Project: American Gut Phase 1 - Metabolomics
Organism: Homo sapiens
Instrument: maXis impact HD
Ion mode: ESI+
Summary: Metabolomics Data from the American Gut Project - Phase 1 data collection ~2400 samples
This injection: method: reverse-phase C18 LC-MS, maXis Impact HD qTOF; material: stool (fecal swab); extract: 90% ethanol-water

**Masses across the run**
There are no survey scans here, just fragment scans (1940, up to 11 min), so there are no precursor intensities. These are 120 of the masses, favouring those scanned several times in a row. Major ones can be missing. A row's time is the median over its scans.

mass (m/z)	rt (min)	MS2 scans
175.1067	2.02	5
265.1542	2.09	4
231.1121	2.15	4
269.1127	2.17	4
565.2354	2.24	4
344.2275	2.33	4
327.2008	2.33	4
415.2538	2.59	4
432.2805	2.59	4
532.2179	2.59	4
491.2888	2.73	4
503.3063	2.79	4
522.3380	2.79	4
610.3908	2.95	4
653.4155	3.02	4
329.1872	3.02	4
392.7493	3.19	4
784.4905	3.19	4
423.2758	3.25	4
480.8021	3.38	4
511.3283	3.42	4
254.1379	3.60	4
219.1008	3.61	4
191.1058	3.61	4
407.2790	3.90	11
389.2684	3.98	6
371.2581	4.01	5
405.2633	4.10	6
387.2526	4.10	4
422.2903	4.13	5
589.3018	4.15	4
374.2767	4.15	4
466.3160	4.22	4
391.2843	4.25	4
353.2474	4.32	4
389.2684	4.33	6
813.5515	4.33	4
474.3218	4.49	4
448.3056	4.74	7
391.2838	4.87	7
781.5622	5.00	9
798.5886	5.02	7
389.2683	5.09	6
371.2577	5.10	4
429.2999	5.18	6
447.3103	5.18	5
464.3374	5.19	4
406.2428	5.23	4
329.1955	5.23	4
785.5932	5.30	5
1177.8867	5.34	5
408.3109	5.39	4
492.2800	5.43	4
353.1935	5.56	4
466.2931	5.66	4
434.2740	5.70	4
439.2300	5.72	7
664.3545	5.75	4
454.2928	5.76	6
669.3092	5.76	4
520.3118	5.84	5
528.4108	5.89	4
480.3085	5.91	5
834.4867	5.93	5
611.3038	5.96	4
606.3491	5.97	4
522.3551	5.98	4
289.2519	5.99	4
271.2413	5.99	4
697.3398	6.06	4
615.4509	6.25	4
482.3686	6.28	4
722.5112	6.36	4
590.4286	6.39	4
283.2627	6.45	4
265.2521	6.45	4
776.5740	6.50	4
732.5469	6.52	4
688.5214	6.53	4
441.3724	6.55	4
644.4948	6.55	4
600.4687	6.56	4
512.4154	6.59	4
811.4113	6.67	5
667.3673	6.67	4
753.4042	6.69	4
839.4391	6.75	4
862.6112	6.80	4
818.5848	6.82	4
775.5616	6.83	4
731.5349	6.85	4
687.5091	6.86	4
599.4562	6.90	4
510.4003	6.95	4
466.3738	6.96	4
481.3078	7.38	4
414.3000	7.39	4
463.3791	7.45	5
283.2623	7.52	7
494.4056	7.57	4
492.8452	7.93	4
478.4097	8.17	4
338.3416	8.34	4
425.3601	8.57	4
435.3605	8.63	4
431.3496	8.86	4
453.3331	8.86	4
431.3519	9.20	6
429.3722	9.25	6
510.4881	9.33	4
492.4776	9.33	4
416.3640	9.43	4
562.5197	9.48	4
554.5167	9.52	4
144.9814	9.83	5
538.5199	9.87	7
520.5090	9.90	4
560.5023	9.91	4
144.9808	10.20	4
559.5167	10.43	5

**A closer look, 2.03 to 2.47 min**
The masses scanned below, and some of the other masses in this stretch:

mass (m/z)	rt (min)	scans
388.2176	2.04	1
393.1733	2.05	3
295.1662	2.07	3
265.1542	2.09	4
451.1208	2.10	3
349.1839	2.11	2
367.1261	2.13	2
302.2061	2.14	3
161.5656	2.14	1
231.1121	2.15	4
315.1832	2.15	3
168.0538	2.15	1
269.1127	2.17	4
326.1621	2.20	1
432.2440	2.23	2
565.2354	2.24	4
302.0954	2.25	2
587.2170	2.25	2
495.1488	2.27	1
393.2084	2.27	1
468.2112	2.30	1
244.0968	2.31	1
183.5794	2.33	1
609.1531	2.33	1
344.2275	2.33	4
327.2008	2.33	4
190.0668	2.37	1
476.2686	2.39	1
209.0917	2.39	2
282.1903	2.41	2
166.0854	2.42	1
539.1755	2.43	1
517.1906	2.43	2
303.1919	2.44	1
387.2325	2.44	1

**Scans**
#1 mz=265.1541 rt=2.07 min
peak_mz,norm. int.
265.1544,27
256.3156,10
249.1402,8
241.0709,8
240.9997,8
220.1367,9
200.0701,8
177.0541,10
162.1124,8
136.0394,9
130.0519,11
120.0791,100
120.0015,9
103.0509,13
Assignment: C14H21N2O3+; most likely C14H20N2O3 as [M+H]+. No structure assigned.

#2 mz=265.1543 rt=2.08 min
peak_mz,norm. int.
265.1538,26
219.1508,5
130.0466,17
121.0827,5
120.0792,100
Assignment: C14H21N2O3+; most likely C14H20N2O3 as [M+H]+. No structure assigned. A better scan would help confirm this.
Peak assignments: 120.0792 C8H10N+ | 265.1538 C14H21N2O3+ precursor
Structure candidates for C14H20N2O3 [M+H]+, most likely first: 14% Phenylalanylvaline, CC(C)C(NC(=O)C(N)Cc1ccccc1)C(=O)O | 86% something else

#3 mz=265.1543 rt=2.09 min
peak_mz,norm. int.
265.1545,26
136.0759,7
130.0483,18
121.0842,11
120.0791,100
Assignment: Ion formula C14H21N2O3+; adduct and structure open. A better scan would help confirm this.

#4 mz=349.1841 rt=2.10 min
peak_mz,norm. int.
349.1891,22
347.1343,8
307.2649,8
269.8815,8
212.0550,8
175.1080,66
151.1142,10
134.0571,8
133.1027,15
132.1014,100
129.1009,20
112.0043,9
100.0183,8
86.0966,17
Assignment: Fragments with one fitting formula: 132.1014 C6H14NO2+, 86.0966 C5H12N+.

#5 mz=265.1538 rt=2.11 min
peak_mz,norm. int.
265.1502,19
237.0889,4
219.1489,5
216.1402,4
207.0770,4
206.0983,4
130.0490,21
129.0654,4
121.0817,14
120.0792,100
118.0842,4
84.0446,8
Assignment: C14H21N2O3+; most likely C14H20N2O3 as [M+H]+. No structure assigned. A better scan would help confirm this.
Peak assignments: 84.0446 C4H6NO+ | 120.0792 C8H10N+ | 129.0654 C5H9N2O2+ | 130.0490 C5H8NO3+ | 219.1489 C13H19N2O+ (loss of CH2O2) | 265.1502 C14H21N2O3+ precursor
Structure candidates for C14H20N2O3 [M+H]+, most likely first: 14% Phenylalanylvaline, CC(C)C(NC(=O)C(N)Cc1ccccc1)C(=O)O | 86% something else

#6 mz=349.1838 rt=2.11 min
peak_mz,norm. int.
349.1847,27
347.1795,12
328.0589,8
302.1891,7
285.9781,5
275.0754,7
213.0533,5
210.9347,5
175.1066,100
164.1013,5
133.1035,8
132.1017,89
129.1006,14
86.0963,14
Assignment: Fragments with one fitting formula: 132.1017 C6H14NO2+, 86.0963 C5H12N+.

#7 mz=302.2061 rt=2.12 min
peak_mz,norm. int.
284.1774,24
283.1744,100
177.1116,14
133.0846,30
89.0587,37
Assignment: Reads as magnesium adduct ion (MgC16H31O2Na+).

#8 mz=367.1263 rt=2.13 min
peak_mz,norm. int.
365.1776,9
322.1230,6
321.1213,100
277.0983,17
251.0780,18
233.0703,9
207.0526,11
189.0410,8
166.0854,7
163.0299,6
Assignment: Ion formula probably C20H19N2O5+. A better scan would help confirm this.
Peak assignments: 166.0854 C9H12NO2+ | 207.0526 C10H9NO4+• | 233.0703 C15H9N2O+ | 251.0780 C12H13NO5+• | 321.1213 C19H17N2O3+ (loss of CH2O2)

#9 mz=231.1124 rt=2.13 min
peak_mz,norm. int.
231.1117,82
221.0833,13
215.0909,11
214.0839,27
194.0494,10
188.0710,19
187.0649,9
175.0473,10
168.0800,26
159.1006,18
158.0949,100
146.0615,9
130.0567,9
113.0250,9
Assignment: Tentatively Tetrahydroharman-3-carboxylic acid, CC1NC(C(=O)O)Cc2c1[nH]c1ccccc21 or a related isomer (C13H14N2O2, [M+H]+).
Peak assignments: 158.0949 C11H12N+ (loss of C2H3NO2) | 168.0800 C12H10N+ (loss of CH5NO2) | 231.1117 C13H15N2O2+ precursor
Structure candidates for C13H14N2O2 [M+H]+, most likely first: 40% Tetrahydroharman-3-carboxylic acid, CC1NC(C(=O)O)Cc2c1[nH]c1ccccc21 | 60% something else

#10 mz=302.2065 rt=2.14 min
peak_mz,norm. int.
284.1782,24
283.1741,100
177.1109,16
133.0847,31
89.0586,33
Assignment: Reads as magnesium adduct ion (MgC16H31O2Na+).

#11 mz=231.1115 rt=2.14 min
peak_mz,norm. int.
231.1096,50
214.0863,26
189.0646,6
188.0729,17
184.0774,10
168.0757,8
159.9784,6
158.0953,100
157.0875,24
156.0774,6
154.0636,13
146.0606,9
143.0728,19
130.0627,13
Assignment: Tentative formulas, best first: C13H15N2O2+, score 0.81. The first would be C13H14N2O2 as [M+H]+. Under C13H15N2O2+: fragment formulas: 189.0646 C10H9N2O2+, 158.0953 C11H12N+, 154.0636 C11H8N+. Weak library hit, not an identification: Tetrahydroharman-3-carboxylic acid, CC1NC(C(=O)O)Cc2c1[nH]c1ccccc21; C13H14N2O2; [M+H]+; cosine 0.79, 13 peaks.

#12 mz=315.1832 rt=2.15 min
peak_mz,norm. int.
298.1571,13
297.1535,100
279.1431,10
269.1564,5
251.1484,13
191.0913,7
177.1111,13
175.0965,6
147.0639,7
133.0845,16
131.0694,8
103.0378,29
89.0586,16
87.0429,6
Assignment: Reads as magnesium adduct ion (MgC15H31O3S+).

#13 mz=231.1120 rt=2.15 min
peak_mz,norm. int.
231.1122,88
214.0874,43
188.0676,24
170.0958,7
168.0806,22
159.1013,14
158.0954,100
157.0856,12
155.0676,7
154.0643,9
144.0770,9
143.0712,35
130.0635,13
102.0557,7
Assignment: Likely Tetrahydroharman-3-carboxylic acid, CC1NC(C(=O)O)Cc2c1[nH]c1ccccc21 (C13H14N2O2, [M+H]+). A better scan would help confirm this.
Peak assignments: 130.0635 C9H8N+ indolylmethyl (quinolinium) | 154.0643 C11H8N+ (loss of C2H7NO2) | 158.0954 C11H12N+ (loss of C2H3NO2) | 168.0806 C12H10N+ (loss of CH5NO2) | 170.0958 C12H12N+ (loss of CH3NO2) | 231.1122 C13H15N2O2+ precursor
Structure candidates for C13H14N2O2 [M+H]+, most likely first: 79% Tetrahydroharman-3-carboxylic acid, CC1NC(C(=O)O)Cc2c1[nH]c1ccccc21 | 21% something else

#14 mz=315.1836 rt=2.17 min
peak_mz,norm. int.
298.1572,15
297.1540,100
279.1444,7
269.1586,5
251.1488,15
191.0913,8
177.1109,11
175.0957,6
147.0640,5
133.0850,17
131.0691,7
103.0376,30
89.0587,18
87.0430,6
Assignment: Reads as magnesium adduct ion (MgC15H31O3S+).

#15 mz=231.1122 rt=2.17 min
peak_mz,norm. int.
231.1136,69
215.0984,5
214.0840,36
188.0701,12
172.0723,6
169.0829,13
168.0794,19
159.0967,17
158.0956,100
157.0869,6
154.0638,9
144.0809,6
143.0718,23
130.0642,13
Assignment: Formula C13H14N2O2, ion [M+H]+. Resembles Tetrahydroharman-3-carboxylic acid (C1(C)NC(C(=O)O)Cc2c1[nH]c1ccccc21) but not peak for peak; possibly an isomer. Class: Alkaloids and derivatives / Harmala alkaloids.
Peak assignments: 130.0642 C9H8N+ | 143.0718 C10H9N+• | 144.0809 C10H10N+ (loss of C3H5NO2) | 154.0638 C11H8N+ (loss of C2H7NO2) | 158.0956 C11H12N+ (loss of C2H3NO2) | 168.0794 C12H10N+ (loss of CH5NO2) | 188.0701 C11H10NO2+ (loss of C2H5N) | 214.0840 C13H12NO2+ (loss of NH3) | 231.1136 C13H15N2O2+ precursor

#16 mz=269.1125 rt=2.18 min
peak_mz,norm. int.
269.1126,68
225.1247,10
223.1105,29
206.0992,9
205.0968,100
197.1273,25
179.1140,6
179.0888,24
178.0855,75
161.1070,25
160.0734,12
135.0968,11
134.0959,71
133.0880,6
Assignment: C12H17N2O5+; most likely C12H16N2O5 as [M+H]+. No structure assigned.
Peak assignments: 134.0959 C9H12N+ | 161.1070 C10H13N2+ | 178.0855 C10H12NO2+ (loss of C2H5NO3) | 197.1273 C10H17N2O2+ (loss of C2O3) | 205.0968 C11H13N2O2+ (loss of CH2O2 + H2O) | 269.1126 C12H17N2O5+ precursor
Structure candidates for C12H16N2O5 [M+H]+, most likely first: 18% NC(CCCCn1c(C=O)ccc1C(=O)O)C(=O)O (in silico) | 82% something else

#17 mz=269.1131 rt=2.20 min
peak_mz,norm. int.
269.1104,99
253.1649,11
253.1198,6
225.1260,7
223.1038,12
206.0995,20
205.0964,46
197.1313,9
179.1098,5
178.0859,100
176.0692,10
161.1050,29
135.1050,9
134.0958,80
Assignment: C12H17N2O5+; most likely C12H16N2O5 as [M+H]+. No structure assigned. A better scan would help confirm this.
Peak assignments: 134.0958 C9H12N+ | 176.0692 C10H10NO2+ (loss of C2H7NO3) | 178.0859 C10H12NO2+ (loss of C2H5NO3) | 205.0964 C11H13N2O2+ (loss of CH2O2 + H2O) | 269.1104 C12H17N2O5+ precursor

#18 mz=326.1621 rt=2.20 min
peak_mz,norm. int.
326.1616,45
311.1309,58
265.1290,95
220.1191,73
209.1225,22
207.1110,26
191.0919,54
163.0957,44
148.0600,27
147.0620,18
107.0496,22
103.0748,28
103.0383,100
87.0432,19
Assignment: Fragments with one fitting formula: 103.0748 C5H11O2+, 103.0383 C4H7O3+, 87.0432 C4H7O2+.

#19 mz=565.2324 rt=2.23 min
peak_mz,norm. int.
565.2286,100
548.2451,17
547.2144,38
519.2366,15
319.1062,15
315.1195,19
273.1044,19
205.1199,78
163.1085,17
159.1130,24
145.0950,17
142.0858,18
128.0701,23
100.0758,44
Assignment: C22H36N4O13, seen as [M+H]+; assigned to Aerobactin, CC(=O)N(O)CCCCC(NC(=O)CC(O)(CC(=O)NC(CCCCN(O)C(C)=O)C(=O)O)C(=O)O)C(=O)O. Class: Carboxylic acids and derivatives.
Peak assignments: 100.0758 C5H10NO+ | 128.0701 C6H10NO2+ | 142.0858 C7H12NO2+ | 205.1199 C11H15N3O+• | 319.1062 C7H19N4O10+ | 565.2286 C22H37N4O13+ precursor
Structure candidates for C22H36N4O13 [M+H]+, most likely first: 100% Aerobactin, CC(=O)N(O)CCCCC(NC(=O)CC(O)(CC(=O)NC(CCCCN(O)C(C)=O)C(=O)O)C(=O)O)C(=O)O | 0% something else

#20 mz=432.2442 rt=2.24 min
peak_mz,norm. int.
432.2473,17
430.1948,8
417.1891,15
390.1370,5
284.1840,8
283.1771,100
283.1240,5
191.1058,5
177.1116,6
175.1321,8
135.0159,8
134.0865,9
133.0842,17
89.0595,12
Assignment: Ion formula probably C18H34N5O7+. This ion alone may not settle the call.
Peak assignments: 89.0595 C4H9O2+ | 175.1321 C9H19O3+ | 191.1058 C12H15O2+ | 283.1240 C8H19N4O7+ | 432.2473 C18H34N5O7+ precursor

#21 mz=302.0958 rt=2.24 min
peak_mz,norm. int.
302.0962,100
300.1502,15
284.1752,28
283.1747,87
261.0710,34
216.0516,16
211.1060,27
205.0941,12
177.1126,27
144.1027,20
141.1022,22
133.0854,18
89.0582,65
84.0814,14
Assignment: Unassigned.

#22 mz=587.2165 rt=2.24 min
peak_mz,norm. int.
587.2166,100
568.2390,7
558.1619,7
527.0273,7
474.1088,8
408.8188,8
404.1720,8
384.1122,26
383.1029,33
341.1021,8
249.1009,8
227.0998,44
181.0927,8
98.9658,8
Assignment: Comes out with scan 19, and the two masses fit one molecule, C22H36N4O13, as [M+H]+ there and [M+Na]+ here. C22H36N4O13, seen as [M+Na]+; assigned to Aerobactin, CC(=O)N(O)CCCCC(NC(=O)CC(O)(CC(=O)NC(CCCCN(O)C(C)=O)C(=O)O)C(=O)O)C(=O)O. Class: Carboxylic acids and derivatives.
Peak assignments: 181.0927 C4H13N4O4+ | 227.0998 C8H16N2NaO4+ | 249.1009 C16H13N2O+ | 384.1122 C13H22NO12+ | 587.2166 C22H36N4NaO13+ precursor
Structure candidates for C22H36N4O13 [M+Na]+, most likely first: 100% Aerobactin, CC(=O)N(O)CCCCC(NC(=O)CC(O)(CC(=O)NC(CCCCN(O)C(C)=O)C(=O)O)C(=O)O)C(=O)O | 0% something else

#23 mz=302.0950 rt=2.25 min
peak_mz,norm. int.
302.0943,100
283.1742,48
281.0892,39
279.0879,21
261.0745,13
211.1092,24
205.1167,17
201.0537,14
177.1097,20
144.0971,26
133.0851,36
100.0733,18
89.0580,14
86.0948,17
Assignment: Ion formula C15H16N3O2S+; adduct and structure open. A better scan would help confirm this.

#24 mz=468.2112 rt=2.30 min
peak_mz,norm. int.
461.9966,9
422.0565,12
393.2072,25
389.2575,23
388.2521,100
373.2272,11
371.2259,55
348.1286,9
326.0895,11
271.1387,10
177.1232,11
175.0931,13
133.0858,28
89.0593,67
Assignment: Losses from the precursor: SO3 to 388.2521. Fragments with one fitting formula: 133.0858 C6H13O3+, 89.0593 C4H9O2+.

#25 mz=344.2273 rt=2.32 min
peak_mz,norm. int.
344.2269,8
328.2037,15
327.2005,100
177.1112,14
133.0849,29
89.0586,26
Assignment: C14H30O8, seen as [M+NH4]+; assigned to heptaethylene glycol, OCCOCCOCCOCCOCCOCCOCCO. Class: Organooxygen compounds.
Peak assignments: 89.0586 C4H9O2+ from *CCOCCO | 133.0849 C6H13O3+ from *CCOCCOCCO | 177.1112 C8H17O4+ from *CCOCCOCCOCCO | 327.2005 C14H31O8+ (loss of NH3) | 344.2269 C14H34NO8+ precursor
Structure candidates for C14H30O8 [M+NH4]+, most likely first: 97% heptaethylene glycol, OCCOCCOCCOCCOCCOCCOCCO | 3% something else

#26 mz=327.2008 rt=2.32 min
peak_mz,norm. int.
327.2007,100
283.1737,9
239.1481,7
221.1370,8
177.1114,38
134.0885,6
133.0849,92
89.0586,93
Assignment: Appears at about the same time as scan 25, and the two masses fit one molecule, C14H30O8, as [M+NH4]+ there and [M+H]+ here. So this ion is probably C14H31O8+.
Peak assignments: 89.0586 C4H9O2+ | 133.0849 C6H13O3+ | 177.1114 C8H17O4+ | 221.1370 C10H21O5+ | 239.1481 C10H23O6+ (loss of C4H8O2) | 283.1737 C12H27O7+ (loss of C2H4O) | 327.2007 C14H31O8+ precursor

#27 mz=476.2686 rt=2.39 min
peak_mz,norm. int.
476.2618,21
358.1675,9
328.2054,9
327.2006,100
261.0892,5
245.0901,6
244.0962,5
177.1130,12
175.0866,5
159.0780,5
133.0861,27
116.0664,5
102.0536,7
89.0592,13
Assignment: Fragments with one fitting formula: 133.0861 C6H13O3+, 102.0536 C4H8NO2+, 89.0592 C4H9O2+.

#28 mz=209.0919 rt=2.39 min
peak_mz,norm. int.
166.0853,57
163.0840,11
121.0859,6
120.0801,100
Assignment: Likely N-carbamoylphenylalanine, NC(=O)NC(Cc1ccccc1)C(=O)O (C10H12N2O3, [M+H]+). Class: Carboxylic acids and derivatives.
Peak assignments: 120.0801 C8H10N+ phenylalanine immonium | 166.0853 C9H12NO2+ (loss of HNCO)
Structure candidates for C10H12N2O3 [M+H]+, most likely first: 75% N-carbamoylphenylalanine, NC(=O)NC(Cc1ccccc1)C(=O)O | 25% something else

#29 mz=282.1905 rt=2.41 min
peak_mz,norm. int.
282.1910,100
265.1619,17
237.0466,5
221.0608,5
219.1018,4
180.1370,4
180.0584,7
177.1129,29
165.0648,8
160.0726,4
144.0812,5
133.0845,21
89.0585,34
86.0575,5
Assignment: Ion formula probably C12H28NO6+.
Peak assignments: 89.0585 C4H9O2+ | 133.0845 C6H13O3+ | 177.1129 C11H15NO+• | 180.1370 C11H18NO+ | 265.1619 C12H25O6+ (loss of NH3) | 282.1910 C12H28NO6+ precursor

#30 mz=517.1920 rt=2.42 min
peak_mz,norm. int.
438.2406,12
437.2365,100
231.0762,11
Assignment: Ion formula probably C18H38NaO13S+. This ion alone may not settle the call.

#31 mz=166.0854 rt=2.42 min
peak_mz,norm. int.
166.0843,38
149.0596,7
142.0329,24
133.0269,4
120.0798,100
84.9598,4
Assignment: Ion formula probably C9H12NO2+. May be an in-source fragment.
Peak assignments: 120.0798 C8H10N+ (loss of CH2O2) | 149.0596 C9H9O2+ (loss of NH3) | 166.0843 C9H12NO2+ precursor

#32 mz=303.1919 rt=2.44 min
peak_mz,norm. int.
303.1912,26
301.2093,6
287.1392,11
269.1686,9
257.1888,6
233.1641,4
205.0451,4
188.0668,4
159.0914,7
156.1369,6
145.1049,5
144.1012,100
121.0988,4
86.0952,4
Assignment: C14H27N2O5+; most likely C14H26N2O5 as [M+H]+. No structure assigned.
Peak assignments: 86.0952 C5H12N+ | 144.1012 C7H14NO2+ | 156.1369 C9H18NO+ | 159.0914 C10H11N2+ | 303.1912 C14H27N2O5+ precursor

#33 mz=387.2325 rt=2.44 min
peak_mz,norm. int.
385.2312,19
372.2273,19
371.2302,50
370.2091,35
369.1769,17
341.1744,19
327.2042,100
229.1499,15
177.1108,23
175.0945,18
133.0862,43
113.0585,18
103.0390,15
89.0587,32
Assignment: Fragments with one fitting formula: 103.0390 C4H7O3+, 89.0587 C4H9O2+.

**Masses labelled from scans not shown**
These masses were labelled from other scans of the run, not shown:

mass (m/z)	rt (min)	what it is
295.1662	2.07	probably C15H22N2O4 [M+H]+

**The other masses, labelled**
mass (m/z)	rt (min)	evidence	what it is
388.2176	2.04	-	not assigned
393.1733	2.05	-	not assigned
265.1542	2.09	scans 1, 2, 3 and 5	probably C14H20N2O3 [M+H]+
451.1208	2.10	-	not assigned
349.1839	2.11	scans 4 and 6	not assigned
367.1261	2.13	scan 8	tentatively C20H19N2O5+
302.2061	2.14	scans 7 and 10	probably a magnesium adduct ion
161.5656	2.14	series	likely an ethoxylated polymer, in a series with steps of C2H4O
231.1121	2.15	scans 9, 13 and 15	likely Tetrahydroharman-3-carboxylic acid, C13H14N2O2 [M+H]+
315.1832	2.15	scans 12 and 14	probably a magnesium adduct ion
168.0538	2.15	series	likely an ethoxylated polymer, in a series with steps of C2H4O
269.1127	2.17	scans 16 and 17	probably C12H16N2O5 [M+H]+
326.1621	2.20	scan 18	not assigned
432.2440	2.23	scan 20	tentatively C18H34N5O7+
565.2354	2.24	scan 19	Aerobactin, C22H36N4O13 [M+H]+
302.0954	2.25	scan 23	probably C15H16N3O2S+
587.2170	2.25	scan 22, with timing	probably [M+Na]+ of the molecule that gives 565.2354 (Aerobactin)
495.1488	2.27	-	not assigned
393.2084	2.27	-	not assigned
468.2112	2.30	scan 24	not assigned
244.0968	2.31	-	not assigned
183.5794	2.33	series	likely an ethoxylated polymer, in a series with steps of C2H4O
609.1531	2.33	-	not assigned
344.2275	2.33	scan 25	heptaethylene glycol, C14H30O8 [M+NH4]+, usually a lab contaminant
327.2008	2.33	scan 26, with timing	probably [M+H]+ of the molecule that gives 344.2275 (heptaethylene glycol), usually a lab contaminant
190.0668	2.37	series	likely an ethoxylated polymer, in a series with steps of C2H4O
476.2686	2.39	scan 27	not assigned
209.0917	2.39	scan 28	likely N-carbamoylphenylalanine, C10H12N2O3 [M+H]+
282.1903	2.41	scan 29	tentatively C12H28NO6+
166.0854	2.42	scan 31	tentatively C9H12NO2+
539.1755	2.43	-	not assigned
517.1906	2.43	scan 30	tentatively C18H38NaO13S+
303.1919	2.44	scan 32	probably C14H26N2O5 [M+H]+
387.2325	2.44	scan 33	not assigned

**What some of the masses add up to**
- At 2.24 min, 2 masses probably come from one molecule, Aerobactin (C22H36N4O13): 565.2354 [M+H]+ and 587.2170 [M+Na]+.
- At 2.33 min, 2 masses probably come from one molecule, heptaethylene glycol (C14H30O8), usually a lab contaminant: 344.2275 [M+NH4]+ and 327.2008 [M+H]+.